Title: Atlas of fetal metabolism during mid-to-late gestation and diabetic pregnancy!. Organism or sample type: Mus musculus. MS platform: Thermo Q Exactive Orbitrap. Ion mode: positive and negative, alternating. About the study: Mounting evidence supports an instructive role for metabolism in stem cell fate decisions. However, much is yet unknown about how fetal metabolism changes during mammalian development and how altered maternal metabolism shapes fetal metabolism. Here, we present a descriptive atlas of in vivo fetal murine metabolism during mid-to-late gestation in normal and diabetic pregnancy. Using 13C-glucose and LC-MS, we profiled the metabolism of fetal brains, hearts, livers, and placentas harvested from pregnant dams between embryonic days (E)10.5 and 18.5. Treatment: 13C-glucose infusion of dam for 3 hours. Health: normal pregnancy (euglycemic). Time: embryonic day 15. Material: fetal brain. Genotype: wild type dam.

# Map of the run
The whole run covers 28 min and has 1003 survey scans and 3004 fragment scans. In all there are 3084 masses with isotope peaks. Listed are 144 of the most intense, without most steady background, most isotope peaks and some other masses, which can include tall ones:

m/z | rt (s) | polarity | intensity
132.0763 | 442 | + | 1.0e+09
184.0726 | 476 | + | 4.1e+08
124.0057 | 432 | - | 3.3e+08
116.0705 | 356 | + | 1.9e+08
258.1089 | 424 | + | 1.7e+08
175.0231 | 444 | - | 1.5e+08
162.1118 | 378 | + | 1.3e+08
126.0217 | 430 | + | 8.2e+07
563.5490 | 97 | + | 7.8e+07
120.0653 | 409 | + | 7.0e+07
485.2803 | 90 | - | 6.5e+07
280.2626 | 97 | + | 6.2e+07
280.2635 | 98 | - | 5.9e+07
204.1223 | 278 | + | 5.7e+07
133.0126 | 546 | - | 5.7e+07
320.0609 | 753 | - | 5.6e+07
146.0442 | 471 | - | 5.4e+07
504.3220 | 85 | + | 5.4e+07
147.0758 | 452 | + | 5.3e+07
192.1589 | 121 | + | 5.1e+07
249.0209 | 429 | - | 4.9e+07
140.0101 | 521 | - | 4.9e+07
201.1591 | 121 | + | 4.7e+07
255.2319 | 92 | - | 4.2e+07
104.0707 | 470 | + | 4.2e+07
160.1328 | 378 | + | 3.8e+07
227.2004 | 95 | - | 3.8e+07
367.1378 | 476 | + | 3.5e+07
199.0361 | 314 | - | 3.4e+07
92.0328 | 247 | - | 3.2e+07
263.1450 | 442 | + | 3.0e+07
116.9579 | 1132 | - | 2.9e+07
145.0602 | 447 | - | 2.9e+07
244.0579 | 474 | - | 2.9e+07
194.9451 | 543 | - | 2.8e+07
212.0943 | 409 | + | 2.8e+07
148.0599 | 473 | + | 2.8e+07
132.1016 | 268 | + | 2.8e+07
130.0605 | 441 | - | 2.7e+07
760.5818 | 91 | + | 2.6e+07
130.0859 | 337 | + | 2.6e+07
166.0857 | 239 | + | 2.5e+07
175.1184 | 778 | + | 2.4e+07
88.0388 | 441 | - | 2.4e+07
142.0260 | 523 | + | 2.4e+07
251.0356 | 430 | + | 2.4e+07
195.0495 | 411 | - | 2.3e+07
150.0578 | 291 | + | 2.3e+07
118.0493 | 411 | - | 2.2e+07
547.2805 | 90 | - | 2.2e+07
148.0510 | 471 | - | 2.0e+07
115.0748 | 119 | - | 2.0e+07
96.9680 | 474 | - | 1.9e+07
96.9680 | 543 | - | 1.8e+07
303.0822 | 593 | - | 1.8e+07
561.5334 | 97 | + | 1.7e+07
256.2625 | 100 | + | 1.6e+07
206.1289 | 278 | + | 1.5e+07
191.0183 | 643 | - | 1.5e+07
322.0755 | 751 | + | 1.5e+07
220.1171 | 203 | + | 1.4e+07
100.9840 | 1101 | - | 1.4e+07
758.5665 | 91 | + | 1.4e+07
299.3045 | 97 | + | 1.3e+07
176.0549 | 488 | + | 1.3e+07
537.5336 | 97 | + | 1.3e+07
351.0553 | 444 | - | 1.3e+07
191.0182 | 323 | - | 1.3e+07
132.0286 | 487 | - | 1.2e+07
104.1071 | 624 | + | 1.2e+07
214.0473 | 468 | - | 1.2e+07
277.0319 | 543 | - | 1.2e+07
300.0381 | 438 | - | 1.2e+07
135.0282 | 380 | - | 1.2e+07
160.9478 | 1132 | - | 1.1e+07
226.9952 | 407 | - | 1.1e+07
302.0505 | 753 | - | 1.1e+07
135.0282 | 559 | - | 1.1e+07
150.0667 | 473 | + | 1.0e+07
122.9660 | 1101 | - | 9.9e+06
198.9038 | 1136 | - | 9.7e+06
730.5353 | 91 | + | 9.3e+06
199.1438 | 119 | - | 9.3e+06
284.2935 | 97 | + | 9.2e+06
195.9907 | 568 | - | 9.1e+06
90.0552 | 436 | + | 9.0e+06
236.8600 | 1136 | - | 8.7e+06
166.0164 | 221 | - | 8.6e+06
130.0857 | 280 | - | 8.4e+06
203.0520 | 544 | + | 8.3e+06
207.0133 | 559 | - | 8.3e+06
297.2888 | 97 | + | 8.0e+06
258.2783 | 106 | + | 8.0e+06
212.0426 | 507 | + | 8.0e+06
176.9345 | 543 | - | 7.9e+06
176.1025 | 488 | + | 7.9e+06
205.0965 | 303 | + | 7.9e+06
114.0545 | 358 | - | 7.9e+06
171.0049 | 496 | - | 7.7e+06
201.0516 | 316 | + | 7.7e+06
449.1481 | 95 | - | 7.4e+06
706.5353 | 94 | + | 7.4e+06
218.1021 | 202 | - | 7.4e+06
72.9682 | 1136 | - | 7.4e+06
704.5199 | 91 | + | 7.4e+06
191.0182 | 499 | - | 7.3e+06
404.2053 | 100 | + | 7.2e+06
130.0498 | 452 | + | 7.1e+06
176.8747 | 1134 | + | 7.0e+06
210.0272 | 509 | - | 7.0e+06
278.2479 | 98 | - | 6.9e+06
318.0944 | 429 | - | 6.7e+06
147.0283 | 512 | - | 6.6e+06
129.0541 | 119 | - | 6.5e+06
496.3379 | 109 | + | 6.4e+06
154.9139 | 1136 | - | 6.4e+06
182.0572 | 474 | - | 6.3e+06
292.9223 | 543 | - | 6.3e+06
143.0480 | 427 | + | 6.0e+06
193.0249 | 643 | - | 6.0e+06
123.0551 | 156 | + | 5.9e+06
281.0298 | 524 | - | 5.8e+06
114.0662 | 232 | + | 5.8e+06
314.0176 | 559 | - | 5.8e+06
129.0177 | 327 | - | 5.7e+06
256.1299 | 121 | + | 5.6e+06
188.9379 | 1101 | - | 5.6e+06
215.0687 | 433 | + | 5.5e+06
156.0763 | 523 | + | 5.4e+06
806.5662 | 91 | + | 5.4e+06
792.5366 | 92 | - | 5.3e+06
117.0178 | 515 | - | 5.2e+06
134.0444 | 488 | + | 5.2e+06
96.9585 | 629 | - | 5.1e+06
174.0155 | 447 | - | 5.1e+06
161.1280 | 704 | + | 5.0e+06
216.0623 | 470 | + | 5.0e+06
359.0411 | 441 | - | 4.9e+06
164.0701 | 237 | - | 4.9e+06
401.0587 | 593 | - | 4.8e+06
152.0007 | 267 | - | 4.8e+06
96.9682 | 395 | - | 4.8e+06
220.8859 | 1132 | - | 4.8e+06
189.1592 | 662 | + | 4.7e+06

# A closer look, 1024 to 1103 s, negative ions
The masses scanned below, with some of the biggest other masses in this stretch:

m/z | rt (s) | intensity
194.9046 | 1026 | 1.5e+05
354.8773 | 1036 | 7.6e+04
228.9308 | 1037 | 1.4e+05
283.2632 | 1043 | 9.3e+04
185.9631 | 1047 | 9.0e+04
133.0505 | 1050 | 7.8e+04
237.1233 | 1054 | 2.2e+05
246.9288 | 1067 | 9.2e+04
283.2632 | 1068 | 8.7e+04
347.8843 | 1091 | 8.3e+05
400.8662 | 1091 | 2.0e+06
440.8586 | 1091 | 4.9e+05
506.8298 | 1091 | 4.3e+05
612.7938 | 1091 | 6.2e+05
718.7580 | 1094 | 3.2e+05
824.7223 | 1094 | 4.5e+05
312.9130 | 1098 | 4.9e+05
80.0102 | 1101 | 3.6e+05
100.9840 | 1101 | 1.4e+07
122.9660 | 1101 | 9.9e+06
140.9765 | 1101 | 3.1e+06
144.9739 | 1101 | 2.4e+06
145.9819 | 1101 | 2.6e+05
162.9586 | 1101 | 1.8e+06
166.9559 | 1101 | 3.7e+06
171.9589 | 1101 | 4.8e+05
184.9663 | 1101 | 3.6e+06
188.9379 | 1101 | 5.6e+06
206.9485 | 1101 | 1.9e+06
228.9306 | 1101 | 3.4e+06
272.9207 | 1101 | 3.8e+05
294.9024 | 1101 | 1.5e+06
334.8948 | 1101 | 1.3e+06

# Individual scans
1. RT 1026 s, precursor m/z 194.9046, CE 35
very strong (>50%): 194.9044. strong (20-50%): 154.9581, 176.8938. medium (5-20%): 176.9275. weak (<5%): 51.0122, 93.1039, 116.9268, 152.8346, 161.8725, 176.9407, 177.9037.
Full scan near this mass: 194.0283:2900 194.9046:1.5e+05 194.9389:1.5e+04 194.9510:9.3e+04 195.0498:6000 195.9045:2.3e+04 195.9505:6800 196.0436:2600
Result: Likely inorganic or metal-containing ion. Estimated probability 0.80.

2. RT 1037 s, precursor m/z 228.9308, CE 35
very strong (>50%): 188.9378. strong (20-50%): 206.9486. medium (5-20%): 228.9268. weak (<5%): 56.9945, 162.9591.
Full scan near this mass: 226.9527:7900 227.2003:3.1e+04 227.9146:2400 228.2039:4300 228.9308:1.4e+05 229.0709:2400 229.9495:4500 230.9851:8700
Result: Likely inorganic or metal-containing ion. Estimated probability 0.80.

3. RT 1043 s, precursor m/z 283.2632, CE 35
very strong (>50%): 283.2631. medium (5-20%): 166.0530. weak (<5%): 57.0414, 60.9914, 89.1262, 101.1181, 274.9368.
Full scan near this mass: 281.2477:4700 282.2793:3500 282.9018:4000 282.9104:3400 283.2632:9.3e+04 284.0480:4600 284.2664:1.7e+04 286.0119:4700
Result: Best ion formula, uncertain: C18H35O2-.

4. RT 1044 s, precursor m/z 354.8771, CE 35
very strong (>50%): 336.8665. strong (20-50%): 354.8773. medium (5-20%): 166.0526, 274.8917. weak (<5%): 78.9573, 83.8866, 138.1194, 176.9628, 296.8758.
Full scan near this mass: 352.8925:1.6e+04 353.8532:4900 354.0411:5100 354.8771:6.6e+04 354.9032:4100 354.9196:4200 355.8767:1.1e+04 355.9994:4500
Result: Likely inorganic or metal-containing ion. Estimated probability 0.80.

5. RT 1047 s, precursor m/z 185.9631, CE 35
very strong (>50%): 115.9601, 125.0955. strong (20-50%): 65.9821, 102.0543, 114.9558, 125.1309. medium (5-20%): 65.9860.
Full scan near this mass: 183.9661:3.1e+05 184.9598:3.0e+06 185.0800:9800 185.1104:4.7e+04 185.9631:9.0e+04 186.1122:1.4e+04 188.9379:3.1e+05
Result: Likely inorganic or metal-containing ion. This scan alone may not settle the call. Estimated probability 0.78.

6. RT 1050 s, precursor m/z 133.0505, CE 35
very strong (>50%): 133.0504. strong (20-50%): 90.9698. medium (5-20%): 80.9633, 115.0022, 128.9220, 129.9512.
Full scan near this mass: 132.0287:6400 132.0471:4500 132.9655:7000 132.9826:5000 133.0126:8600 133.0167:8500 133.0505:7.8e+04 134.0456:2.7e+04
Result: Best ion formula, uncertain: C5H9O4-.

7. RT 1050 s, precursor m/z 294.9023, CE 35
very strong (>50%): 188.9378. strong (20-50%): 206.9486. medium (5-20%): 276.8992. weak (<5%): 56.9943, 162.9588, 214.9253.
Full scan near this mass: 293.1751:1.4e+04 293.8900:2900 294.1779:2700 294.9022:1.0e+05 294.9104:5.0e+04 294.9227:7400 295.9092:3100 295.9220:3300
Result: Likely inorganic or metal-containing ion. Estimated probability 0.80.

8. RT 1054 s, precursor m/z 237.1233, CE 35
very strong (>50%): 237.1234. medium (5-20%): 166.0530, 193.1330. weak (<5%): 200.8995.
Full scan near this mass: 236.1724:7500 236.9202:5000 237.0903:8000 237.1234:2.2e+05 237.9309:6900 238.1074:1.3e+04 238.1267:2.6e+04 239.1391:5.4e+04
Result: Best ion formula, uncertain: C12H17N2O3-.

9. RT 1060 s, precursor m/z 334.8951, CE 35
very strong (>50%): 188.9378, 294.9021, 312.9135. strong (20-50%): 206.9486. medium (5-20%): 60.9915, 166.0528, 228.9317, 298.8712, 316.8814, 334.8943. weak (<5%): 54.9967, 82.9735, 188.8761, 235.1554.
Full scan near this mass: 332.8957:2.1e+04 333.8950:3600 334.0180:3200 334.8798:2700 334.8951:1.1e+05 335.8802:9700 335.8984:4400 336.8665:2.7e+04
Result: Likely inorganic or metal-containing ion. Estimated probability 0.80.

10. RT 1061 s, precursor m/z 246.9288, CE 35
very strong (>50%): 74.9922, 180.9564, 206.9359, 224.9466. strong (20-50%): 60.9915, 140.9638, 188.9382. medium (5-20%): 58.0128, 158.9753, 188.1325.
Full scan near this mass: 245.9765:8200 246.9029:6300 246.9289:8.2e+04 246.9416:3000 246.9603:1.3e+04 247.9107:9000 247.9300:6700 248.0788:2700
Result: Likely inorganic or metal-containing ion. Estimated probability 0.80.

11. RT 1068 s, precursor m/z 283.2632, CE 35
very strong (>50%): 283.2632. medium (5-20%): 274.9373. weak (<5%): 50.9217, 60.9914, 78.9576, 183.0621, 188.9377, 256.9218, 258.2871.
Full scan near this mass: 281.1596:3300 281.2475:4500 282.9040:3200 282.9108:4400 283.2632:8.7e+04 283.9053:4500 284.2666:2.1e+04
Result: Composition C18H35O2-; not identified further.

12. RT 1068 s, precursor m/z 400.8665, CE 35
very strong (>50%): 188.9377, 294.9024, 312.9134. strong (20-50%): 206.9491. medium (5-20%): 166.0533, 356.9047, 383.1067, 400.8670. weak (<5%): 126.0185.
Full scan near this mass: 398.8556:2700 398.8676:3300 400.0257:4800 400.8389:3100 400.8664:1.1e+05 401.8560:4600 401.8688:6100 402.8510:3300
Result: Likely inorganic or metal-containing ion. Estimated probability 0.80.

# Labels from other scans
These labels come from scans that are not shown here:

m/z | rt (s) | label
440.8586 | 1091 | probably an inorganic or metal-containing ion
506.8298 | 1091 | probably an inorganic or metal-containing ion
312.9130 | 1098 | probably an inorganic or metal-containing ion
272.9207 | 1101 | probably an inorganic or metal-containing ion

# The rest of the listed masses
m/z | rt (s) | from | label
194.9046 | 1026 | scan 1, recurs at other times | probably an inorganic or metal-containing ion (perhaps background, or a peak's tail)
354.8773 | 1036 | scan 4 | probably an inorganic or metal-containing ion
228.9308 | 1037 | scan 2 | probably an inorganic or metal-containing ion
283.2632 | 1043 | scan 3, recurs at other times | tentatively C18H35O2- (perhaps background, or a peak's tail)
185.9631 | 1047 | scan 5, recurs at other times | probably an inorganic or metal-containing ion (perhaps background, or a peak's tail)
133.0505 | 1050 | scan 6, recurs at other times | tentatively C5H9O4- (perhaps background, or a peak's tail)
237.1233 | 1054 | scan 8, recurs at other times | tentatively C12H17N2O3- (perhaps background, or a peak's tail)
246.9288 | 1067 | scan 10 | probably an inorganic or metal-containing ion
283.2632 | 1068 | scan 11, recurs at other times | probably C18H35O2- (perhaps background, or a peak's tail)
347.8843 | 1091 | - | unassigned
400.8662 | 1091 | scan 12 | probably an inorganic or metal-containing ion
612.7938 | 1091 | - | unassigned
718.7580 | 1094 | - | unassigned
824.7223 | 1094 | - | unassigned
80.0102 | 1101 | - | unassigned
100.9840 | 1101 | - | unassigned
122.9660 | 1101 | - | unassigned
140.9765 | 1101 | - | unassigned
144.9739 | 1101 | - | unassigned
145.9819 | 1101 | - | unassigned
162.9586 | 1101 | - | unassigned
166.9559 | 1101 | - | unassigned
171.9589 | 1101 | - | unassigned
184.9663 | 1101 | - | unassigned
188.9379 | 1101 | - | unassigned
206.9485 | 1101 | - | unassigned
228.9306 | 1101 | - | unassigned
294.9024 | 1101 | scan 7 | probably an inorganic or metal-containing ion
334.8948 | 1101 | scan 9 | probably an inorganic or metal-containing ion